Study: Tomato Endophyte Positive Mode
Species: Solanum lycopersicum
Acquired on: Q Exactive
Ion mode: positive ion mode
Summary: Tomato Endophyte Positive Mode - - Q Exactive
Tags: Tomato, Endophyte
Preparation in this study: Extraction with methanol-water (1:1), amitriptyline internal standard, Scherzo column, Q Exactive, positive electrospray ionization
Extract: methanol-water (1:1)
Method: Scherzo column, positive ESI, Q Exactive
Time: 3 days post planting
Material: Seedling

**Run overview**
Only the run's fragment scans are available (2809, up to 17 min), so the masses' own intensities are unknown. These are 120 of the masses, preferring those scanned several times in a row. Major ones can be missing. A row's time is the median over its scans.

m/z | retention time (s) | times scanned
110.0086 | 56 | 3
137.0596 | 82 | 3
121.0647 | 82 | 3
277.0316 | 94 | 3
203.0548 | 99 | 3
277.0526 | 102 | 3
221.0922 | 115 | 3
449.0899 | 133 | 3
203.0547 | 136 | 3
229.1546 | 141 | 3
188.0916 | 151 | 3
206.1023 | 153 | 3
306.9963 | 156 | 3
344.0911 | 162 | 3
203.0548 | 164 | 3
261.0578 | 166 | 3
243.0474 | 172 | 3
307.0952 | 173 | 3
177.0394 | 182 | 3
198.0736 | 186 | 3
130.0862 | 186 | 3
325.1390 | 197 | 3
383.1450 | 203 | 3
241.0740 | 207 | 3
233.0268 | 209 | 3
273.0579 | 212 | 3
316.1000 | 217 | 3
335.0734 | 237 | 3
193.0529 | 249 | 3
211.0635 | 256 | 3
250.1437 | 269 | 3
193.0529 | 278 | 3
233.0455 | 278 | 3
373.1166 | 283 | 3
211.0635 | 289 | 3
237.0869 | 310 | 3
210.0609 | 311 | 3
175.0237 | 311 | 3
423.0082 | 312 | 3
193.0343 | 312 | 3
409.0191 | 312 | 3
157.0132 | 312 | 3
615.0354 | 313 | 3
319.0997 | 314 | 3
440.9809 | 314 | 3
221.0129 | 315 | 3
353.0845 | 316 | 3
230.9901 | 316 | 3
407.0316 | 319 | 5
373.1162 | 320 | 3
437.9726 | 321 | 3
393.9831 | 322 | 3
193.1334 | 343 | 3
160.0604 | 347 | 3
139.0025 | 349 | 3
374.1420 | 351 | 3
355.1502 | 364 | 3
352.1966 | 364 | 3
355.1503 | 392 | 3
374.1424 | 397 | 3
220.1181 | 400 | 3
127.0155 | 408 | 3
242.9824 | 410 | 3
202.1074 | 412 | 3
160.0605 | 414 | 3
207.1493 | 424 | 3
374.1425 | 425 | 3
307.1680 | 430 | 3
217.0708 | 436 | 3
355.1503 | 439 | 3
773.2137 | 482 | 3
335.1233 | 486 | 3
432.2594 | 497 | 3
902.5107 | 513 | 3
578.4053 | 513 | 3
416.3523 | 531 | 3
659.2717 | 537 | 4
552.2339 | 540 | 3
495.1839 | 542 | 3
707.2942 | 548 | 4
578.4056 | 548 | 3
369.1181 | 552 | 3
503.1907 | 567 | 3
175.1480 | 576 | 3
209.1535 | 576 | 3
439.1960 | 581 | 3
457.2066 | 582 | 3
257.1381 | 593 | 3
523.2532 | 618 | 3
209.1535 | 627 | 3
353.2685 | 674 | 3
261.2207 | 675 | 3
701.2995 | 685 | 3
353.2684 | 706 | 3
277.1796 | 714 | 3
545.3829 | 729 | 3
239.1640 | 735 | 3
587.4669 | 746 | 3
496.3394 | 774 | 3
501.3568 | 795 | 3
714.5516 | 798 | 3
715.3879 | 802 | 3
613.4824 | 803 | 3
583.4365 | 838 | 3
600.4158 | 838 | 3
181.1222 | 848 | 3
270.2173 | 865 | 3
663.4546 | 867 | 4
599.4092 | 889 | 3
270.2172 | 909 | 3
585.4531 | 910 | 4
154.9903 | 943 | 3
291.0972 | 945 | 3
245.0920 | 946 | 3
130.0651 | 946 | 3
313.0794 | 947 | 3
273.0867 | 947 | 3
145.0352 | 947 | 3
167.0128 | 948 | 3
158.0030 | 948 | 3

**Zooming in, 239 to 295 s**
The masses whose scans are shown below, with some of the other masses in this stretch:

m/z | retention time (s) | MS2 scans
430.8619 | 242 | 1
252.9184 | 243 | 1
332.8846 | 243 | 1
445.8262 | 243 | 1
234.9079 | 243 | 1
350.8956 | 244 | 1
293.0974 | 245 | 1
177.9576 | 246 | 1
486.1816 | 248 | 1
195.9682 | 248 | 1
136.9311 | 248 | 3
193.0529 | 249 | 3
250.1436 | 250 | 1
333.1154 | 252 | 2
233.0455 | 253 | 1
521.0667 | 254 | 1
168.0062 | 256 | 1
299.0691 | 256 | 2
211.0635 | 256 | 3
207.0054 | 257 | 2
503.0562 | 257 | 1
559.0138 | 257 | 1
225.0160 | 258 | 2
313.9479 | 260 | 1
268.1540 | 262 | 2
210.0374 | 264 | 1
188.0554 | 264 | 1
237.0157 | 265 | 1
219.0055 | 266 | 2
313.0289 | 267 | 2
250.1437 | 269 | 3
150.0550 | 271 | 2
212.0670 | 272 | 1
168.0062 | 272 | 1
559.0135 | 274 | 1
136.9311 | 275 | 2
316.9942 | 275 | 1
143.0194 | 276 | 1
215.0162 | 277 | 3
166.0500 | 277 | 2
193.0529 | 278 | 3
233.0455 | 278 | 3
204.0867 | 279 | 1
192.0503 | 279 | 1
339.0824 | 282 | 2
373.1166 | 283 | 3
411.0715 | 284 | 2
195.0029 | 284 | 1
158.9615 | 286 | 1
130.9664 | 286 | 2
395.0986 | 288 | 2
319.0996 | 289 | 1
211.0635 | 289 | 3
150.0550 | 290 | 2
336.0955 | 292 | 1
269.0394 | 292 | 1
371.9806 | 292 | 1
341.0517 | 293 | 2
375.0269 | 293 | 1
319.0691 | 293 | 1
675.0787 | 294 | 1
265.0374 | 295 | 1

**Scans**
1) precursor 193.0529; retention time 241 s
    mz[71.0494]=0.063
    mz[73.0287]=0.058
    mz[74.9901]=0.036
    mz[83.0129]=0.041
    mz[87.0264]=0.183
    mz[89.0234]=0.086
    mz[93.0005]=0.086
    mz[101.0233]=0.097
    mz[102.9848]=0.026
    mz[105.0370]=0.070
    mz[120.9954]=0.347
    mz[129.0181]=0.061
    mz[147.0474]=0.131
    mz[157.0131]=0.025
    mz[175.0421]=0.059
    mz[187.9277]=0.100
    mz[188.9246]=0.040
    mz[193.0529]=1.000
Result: Composition C7H13O4S+; not identified further. Another ion of the same compound would help confirm this.
Fragment ions: 71.0494 = C4H7O+; 73.0287 = C3H5O2+; 74.9901 = C2H3OS+; 83.0129 = C4H3O2+; 87.0264 = C4H7S+; 89.0234 = C3H5O3+; 93.0005 = C2H5O2S+; 101.0233 = C4H5O3+; 102.9848 = C3H3O2S+; 105.0370 = C4H9OS+; 120.9954 = C3H5O3S+; 129.0181 = C5H5O4+; 147.0474 = C6H11O2S+; 175.0421 = C7H11O3S+; 193.0529 = precursor

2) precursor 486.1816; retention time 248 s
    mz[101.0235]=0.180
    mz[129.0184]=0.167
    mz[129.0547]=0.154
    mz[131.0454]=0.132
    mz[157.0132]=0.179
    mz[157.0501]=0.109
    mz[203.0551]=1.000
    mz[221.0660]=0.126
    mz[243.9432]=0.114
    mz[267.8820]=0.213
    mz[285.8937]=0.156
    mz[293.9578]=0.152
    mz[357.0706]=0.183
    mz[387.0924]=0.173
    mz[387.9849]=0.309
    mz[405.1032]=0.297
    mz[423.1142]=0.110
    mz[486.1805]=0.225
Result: Likely formula C18H28O14 ([M+NH4]+, ion C18H32NO14+).
Fragment ions: 101.0235 = C4H5O3+; 129.0184 = C5H5O4+; 129.0547 = C6H9O3+; 157.0132 = C6H5O5+; 157.0501 = C7H9O4+; 203.0551 = C8H11O6+; 221.0660 = C8H13O7+; 387.0924 = C16H19O11+; 405.1032 = C16H21O12+; 423.1142 = C16H23O13+; 486.1805 = precursor

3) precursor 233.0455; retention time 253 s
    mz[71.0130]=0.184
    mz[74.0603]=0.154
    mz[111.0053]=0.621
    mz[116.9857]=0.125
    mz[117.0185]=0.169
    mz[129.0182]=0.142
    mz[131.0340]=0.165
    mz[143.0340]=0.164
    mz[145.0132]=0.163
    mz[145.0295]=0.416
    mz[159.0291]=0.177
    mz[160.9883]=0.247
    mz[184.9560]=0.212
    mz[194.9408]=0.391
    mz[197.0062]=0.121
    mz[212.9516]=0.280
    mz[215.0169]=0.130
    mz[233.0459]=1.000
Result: Low-mass fragments fit 74.0603 C3H8NO+, 71.0130 C3H3O2+. Formula: undetermined. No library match.

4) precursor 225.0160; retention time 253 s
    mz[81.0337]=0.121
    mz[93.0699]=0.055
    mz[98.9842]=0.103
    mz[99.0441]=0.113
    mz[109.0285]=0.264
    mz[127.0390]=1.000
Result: Level 3: related to the [M+H-2H2O]+ ion of Glucosamine 6-phosphate, NC1C(O)OC(COP(=O)(O)O)C(O)C1O, with +O -HN (+0.9840 Da). Ion formula C6H10O7P+. Treat the relationship as a lead only.
Fragment ions: 81.0337 = C5H5O+; 99.0441 = C5H7O2+; 109.0285 = C6H5O2+; 127.0390 = C6H7O3+

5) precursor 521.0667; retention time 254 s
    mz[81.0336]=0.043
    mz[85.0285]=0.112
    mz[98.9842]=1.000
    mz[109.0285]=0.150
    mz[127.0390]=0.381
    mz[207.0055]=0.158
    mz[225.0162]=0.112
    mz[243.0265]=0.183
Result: Composition C12H27O18P2+; not identified further. Class: Organooxygen compounds.
Fragment ions: 81.0336 = C5H5O+; 85.0285 = C4H5O2+; 98.9842 = H4O4P+; 109.0285 = C6H5O2+; 127.0390 = C6H7O3+; 207.0055 = C6H8O6P+; 225.0162 = C6H10O7P+; 243.0265 = C6H12O8P+

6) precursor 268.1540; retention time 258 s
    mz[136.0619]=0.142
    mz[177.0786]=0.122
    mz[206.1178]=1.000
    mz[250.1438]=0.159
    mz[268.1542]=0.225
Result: Best ion formula, uncertain: C14H22NO4+.
Fragment ions: 177.0786 = C10H11NO2+•; 206.1178 = C12H16NO2+; 250.1438 = C14H20NO3+; 268.1542 = precursor

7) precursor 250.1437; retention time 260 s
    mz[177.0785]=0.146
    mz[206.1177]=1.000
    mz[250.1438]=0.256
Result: Composition C14H20NO3+; not identified further.
Fragment ions: 177.0785 = C10H11NO2+•; 206.1177 = C12H16NO2+; 250.1438 = precursor

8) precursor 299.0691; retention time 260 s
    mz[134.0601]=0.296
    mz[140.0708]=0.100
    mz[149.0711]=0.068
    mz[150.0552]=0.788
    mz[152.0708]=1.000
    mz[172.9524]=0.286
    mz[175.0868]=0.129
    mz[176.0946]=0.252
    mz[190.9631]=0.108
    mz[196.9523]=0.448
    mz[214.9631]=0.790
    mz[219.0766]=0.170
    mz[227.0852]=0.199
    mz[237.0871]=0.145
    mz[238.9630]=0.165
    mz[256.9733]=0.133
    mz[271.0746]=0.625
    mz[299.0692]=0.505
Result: Mass differences fit CO to 271.0746. Low-mass fragments fit 152.0708 C8H10NO2+, 140.0708 C7H10NO2+. Formula: undetermined. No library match.

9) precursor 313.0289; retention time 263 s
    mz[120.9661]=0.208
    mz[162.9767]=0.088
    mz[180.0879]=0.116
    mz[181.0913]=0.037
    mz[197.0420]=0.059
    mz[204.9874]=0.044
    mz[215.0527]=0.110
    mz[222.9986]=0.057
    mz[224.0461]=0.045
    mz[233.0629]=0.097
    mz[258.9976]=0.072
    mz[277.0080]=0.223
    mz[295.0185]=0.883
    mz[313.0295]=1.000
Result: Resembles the [M+Na]+ spectrum of Glucose 6-phosphate (O=P(O)(O)OCC1OC(O)C(O)C(O)C1O, m/z 283.0189); the precursor differs by +CH2O. That gives C7H15O10P ([M+Na]+). Treat the relationship as a lead only.
Fragment ions: 162.9767 = C2H5NaO5P+; 215.0527 = C7H12NaO6+; 222.9986 = C4H9NaO7P+; 233.0629 = C7H14NaO7+; 295.0185 = C7H13NaO9P+; 313.0295 = precursor

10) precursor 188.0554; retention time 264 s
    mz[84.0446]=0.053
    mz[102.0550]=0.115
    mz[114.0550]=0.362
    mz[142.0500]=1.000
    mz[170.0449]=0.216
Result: Composition C7H10NO5+; not identified further. Class: Carboxylic acids and derivatives.
Structure candidates for C7H9NO5 [M+H]+, most likely first: 0.22 Macpca, O=C(O)CC(=O)NC1(C(=O)O)CC1; 0.78 none of these
Fragment ions: 84.0446 = C4H6NO+; 102.0550 = C4H8NO2+; 114.0550 = C5H8NO2+; 142.0500 = C6H8NO3+; 170.0449 = C7H8NO4+

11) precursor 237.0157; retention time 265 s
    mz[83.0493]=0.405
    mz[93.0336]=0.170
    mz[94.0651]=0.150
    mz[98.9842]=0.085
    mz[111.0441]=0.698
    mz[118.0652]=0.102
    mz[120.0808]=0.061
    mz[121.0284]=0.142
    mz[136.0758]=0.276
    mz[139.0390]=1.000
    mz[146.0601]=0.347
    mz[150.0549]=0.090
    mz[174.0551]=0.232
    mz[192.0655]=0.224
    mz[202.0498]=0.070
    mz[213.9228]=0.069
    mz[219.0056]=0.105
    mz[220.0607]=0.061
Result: Best ion formula, uncertain: C7H10O7P+.
Fragment ions: 83.0493 = C5H7O+; 93.0336 = C6H5O+; 98.9842 = H4O4P+; 111.0441 = C6H7O2+; 121.0284 = C7H5O2+; 139.0390 = C7H7O3+; 219.0056 = C7H8O6P+

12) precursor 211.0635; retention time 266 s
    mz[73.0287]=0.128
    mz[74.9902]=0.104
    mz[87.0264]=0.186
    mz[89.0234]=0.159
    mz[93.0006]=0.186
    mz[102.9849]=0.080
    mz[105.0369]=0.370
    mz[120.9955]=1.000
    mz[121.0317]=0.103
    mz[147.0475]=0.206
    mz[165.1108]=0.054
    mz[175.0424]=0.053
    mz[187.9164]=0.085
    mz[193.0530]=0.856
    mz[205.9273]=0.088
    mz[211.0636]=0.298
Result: Likely formula C7H14O5S ([M+H]+, ion C7H15O5S+).
Fragment ions: 73.0287 = C3H5O2+; 74.9902 = C2H3OS+; 87.0264 = C4H7S+; 89.0234 = C3H5O3+; 93.0006 = C2H5O2S+; 102.9849 = C3H3O2S+; 105.0369 = C4H9OS+; 120.9955 = C3H5O3S+; 121.0317 = C4H9O2S+; 147.0475 = C6H11O2S+; 175.0424 = C7H11O3S+; 193.0530 = C7H13O4S+; 211.0636 = precursor

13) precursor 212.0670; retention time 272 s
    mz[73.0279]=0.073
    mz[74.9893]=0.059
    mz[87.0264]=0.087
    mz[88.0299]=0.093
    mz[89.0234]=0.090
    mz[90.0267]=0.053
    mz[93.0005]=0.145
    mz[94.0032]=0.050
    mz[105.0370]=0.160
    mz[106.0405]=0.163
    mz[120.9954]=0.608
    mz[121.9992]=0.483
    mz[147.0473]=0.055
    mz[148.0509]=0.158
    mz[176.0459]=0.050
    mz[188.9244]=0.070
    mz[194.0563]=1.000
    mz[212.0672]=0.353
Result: Best ion formula, uncertain: C7H15O5S+. What was isolated is the M+1 isotope of that ion.

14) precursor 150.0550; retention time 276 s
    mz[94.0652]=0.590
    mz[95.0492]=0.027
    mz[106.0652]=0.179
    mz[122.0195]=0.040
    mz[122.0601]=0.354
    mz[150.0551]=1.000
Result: Composition C8H8NO2+; not identified further. Class: Pyridines and derivatives.
Fragment ions: 94.0652 = C6H8N+; 95.0492 = C6H7O+; 106.0652 = C7H8N+; 122.0601 = C7H8NO+; 150.0551 = precursor

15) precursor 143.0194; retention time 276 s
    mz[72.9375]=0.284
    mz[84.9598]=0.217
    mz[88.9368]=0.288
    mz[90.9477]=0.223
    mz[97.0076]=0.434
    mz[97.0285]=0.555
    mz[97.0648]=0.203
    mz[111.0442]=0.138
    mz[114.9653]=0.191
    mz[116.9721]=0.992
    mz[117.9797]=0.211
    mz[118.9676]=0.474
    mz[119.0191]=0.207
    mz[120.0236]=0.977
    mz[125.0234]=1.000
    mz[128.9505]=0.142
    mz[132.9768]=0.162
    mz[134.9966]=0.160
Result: Low-mass fragments fit 97.0285 C5H5O2+. Formula: undetermined. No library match.

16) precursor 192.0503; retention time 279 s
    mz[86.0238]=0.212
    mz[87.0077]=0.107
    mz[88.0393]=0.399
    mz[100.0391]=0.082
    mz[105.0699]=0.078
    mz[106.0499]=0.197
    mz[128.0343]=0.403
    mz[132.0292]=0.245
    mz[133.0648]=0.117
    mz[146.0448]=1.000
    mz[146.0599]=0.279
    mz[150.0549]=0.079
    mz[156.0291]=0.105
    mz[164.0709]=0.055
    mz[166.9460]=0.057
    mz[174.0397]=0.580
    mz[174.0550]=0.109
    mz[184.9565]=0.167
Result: Composition C6H10NO6+; not identified further. Class: Carboxylic acids and derivatives.
Fragment ions: 86.0238 = C3H4NO2+; 87.0077 = C3H3O3+; 88.0393 = C3H6NO2+; 100.0391 = C4H6NO2+; 106.0499 = C3H8NO3+; 128.0343 = C5H6NO3+; 132.0292 = C4H6NO4+; 146.0448 = C5H8NO4+; 156.0291 = C6H6NO4+; 174.0397 = C6H8NO5+

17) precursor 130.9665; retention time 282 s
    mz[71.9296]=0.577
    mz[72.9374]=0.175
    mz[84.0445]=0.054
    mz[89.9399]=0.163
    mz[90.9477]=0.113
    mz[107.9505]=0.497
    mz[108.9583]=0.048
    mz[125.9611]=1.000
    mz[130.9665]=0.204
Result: Likely inorganic or metal-containing ion.

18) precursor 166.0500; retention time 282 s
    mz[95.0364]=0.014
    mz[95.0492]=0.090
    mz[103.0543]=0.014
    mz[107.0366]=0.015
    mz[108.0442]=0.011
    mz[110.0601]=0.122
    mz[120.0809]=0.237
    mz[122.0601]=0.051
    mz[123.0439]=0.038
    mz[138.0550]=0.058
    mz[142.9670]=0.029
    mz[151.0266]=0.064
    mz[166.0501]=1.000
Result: Likely formula C8H7NO3 ([M+H]+, ion C8H8NO3+).
Structure candidates for C8H7NO3 [M+H]+, most likely first: 0.46 Coixol, COc1ccc2nc(O)oc2c1; 0.11 5-methoxy-3H-1,3-benzoxazol-2-one, COc1ccc2oc(=O)[nH]c2c1; 0.43 none of these
Fragment ions: 95.0492 = C6H7O+; 108.0442 = C6H6NO+; 110.0601 = C6H8NO+; 122.0601 = C7H8NO+; 123.0439 = C7H7O2+; 138.0550 = C7H8NO2+; 151.0266 = C7H5NO3+•; 166.0501 = precursor

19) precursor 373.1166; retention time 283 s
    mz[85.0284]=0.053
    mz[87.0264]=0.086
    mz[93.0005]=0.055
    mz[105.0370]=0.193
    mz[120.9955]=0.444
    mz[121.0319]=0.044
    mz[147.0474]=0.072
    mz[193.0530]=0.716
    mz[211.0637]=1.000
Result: Likely formula C13H24O10S ([M+H]+, ion C13H25O10S+).
Fragment ions: 85.0284 = C4H5O2+; 87.0264 = C4H7S+; 93.0005 = C2H5O2S+; 105.0370 = C4H9OS+; 120.9955 = C3H5O3S+; 121.0319 = C4H9O2S+; 147.0474 = C6H11O2S+; 193.0530 = C7H13O4S+; 211.0637 = C7H15O5S+

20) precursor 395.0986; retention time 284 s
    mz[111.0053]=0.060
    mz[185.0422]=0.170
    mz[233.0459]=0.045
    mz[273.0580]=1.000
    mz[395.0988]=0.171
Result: Likely formula C13H24O10S ([M+Na]+, ion C13H24NaO10S+).
Fragment ions: 111.0053 = C3H4NaO3+; 233.0459 = C7H14NaO5S+; 273.0580 = C9H14NaO8+; 395.0988 = precursor

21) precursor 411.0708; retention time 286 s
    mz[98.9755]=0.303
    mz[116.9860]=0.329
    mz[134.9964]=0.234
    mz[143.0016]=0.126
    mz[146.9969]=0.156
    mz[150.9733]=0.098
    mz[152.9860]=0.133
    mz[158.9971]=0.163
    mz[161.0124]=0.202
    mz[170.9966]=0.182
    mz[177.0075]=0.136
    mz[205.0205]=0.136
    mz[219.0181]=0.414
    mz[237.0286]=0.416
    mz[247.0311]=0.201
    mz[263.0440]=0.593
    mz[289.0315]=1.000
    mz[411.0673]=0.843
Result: Elutes with scan 19, and together they fit one molecule, C13H24O10S, as [M+H]+ there and [M+K]+ here. Going by this scan only: Likely metal adduct ion.

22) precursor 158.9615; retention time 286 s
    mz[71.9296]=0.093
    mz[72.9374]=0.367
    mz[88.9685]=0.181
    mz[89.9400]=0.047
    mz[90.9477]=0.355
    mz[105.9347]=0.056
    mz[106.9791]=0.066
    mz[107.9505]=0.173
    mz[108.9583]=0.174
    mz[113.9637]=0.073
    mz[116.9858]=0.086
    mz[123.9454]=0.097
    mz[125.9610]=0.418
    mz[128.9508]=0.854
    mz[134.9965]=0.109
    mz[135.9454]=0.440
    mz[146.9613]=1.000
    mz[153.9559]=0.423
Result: Likely salt cluster ion.

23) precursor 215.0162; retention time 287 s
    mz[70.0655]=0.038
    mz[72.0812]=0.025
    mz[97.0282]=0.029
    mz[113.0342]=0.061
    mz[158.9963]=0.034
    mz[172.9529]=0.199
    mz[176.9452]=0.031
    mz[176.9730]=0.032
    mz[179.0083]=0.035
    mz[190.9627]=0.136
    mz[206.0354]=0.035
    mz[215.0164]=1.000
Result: Likely inorganic or metal-containing ion.

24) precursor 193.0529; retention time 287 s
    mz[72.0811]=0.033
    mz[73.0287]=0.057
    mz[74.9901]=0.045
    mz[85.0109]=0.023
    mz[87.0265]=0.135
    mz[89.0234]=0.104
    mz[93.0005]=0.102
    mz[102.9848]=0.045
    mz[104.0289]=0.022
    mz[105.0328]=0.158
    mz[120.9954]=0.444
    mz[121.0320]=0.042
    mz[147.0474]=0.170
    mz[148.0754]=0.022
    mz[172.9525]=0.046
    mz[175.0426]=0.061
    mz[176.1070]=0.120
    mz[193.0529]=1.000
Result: Composition C7H13O4S+; not identified further. Another ion of the same compound would help confirm this.
Fragment ions: 73.0287 = C3H5O2+; 74.9901 = C2H3OS+; 85.0109 = C4H5S+; 87.0265 = C4H7S+; 89.0234 = C3H5O3+; 93.0005 = C2H5O2S+; 102.9848 = C3H3O2S+; 105.0328 = C7H5O+; 120.9954 = C3H5O3S+; 121.0320 = C4H9O2S+; 147.0474 = C6H11O2S+; 175.0426 = C7H11O3S+; 193.0529 = precursor

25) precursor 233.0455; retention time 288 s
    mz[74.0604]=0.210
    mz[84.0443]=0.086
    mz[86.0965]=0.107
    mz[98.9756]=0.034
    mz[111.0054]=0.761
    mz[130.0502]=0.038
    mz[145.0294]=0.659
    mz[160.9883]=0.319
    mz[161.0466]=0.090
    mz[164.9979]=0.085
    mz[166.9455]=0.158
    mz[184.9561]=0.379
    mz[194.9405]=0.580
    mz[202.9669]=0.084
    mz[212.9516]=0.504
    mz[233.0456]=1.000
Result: Low-mass fragments fit 130.0502 C5H8NO3+, 84.0443 C4H6NO+, 74.0604 C3H8NO+. Formula: undetermined. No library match.

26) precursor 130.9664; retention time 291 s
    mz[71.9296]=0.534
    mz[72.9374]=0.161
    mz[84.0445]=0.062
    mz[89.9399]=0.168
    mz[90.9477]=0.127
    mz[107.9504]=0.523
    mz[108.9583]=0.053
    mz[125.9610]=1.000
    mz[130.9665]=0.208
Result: Likely inorganic or metal-containing ion.

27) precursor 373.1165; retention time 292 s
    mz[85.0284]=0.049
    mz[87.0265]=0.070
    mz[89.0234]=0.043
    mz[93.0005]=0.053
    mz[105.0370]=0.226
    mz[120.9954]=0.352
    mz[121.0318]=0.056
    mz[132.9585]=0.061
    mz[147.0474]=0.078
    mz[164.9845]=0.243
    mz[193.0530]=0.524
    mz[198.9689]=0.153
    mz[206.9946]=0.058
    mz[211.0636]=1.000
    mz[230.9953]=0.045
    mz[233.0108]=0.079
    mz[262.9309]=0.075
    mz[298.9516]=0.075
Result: Likely formula C13H24O10S ([M+H]+, ion C13H25O10S+). This scan alone may not settle the call.
Fragment ions: 85.0284 = C4H5O2+; 87.0265 = C4H7S+; 89.0234 = C3H5O3+; 93.0005 = C2H5O2S+; 105.0370 = C4H9OS+; 120.9954 = C3H5O3S+; 121.0318 = C4H9O2S+; 132.9585 = C3HO4S+; 147.0474 = C6H11O2S+; 164.9845 = C4H5O5S+; 193.0530 = C7H13O4S+; 211.0636 = C7H15O5S+

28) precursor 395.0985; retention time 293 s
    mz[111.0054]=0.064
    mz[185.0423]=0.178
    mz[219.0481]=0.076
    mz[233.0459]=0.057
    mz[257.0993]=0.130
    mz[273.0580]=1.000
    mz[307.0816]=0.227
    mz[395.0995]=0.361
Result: Likely formula C13H24O10S ([M+Na]+, ion C13H24NaO10S+).
Fragment ions: 111.0054 = C3H4NaO3+; 233.0459 = C7H14NaO5S+; 257.0993 = C10H18NaO6+; 273.0580 = C9H14NaO8+; 307.0816 = C10H20NaO7S+; 395.0995 = precursor

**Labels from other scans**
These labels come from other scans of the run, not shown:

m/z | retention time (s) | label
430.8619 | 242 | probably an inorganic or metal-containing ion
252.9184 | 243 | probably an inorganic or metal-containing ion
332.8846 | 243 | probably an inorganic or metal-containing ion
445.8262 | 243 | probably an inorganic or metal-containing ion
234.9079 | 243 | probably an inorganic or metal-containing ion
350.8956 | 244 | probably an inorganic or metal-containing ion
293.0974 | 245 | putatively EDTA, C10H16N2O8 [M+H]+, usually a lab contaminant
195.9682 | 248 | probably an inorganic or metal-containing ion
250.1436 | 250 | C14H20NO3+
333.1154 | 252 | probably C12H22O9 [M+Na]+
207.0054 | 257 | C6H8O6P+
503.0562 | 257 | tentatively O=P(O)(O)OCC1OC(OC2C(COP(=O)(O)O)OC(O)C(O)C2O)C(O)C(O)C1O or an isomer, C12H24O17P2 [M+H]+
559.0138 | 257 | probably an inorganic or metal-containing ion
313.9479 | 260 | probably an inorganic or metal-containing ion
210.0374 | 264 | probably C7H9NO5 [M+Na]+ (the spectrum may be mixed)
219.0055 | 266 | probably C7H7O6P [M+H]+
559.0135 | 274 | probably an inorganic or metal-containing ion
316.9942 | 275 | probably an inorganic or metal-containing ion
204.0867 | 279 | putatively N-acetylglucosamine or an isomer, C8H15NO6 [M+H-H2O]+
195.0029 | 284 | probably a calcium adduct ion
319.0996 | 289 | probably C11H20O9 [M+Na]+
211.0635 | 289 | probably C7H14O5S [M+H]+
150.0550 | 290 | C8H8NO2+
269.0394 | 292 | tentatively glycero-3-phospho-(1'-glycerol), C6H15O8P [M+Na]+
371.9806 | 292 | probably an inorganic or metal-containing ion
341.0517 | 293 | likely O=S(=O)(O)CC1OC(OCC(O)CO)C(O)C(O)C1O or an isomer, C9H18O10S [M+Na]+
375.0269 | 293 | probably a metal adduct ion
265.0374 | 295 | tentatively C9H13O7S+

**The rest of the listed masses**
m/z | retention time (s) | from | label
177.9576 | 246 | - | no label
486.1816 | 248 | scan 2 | probably C18H28O14 [M+NH4]+
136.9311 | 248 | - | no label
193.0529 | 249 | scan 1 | probably C7H13O4S+
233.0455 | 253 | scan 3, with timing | probably [M+Na]+ of the molecule that gives 211.0635 (C7H14O5S)
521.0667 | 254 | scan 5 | C12H27O18P2+
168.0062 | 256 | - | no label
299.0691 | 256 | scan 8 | no label
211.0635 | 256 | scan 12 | probably C7H14O5S [M+H]+
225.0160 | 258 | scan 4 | C6H10O7P+
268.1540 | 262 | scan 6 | tentatively C14H22NO4+
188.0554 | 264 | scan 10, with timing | probably [M+H]+ of the molecule that gives 210.0374 (C7H9NO5)
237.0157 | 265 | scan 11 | tentatively C7H10O7P+
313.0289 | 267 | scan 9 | probably C7H15O10P [M+Na]+
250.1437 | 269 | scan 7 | C14H20NO3+
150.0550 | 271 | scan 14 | C8H8NO2+
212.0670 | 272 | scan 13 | perhaps an isotope peak of C7H15O5S+
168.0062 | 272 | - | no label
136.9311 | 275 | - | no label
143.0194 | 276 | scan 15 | no label
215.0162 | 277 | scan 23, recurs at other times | probably an inorganic or metal-containing ion (perhaps background, or a peak's tail)
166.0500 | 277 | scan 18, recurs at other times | probably C8H7NO3 [M+H]+ (perhaps background, or a peak's tail)
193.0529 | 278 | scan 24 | probably C7H13O4S+
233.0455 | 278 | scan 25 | no label
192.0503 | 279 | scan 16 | C6H10NO6+
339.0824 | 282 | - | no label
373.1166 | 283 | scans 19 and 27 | probably C13H24O10S [M+H]+
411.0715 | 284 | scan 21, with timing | probably [M+K]+ of the molecule that gives 373.1166 (C13H24O10S)
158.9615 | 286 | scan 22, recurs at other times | probably a salt cluster ion (perhaps background, or a peak's tail)
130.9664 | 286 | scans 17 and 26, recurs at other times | probably an inorganic or metal-containing ion (perhaps background, or a peak's tail)
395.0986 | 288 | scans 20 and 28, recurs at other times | probably C13H24O10S [M+Na]+ (perhaps background, or a peak's tail)
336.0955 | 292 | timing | probably [M+NH4]+ of the molecule that gives 341.0517 (likely O=S(=O)(O)CC1OC(OCC(O)CO)C(O)C(O)C1O or an isomer)
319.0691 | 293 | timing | probably [M+H]+ of the molecule that gives 341.0517 (likely O=S(=O)(O)CC1OC(OCC(O)CO)C(O)C(O)C1O or an isomer)
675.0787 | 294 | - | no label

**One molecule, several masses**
- At 256 s, 2 masses probably come from one molecule, C7H14O5S: 211.0635 [M+H]+ and 233.0455 [M+Na]+.
- At 264 s, 2 masses probably come from one molecule, C7H9NO5: 210.0374 [M+Na]+ and 188.0554 [M+H]+.
- At 283 s, 2 masses probably come from one molecule, C13H24O10S: 373.1166 [M+H]+ and 411.0715 [M+K]+.
- At 293 s, 3 masses probably come from one molecule, likely O=S(=O)(O)CC1OC(OCC(O)CO)C(O)C(O)C1O or an isomer (C9H18O10S): 341.0517 [M+Na]+, 319.0691 [M+H]+ and 336.0955 [M+NH4]+.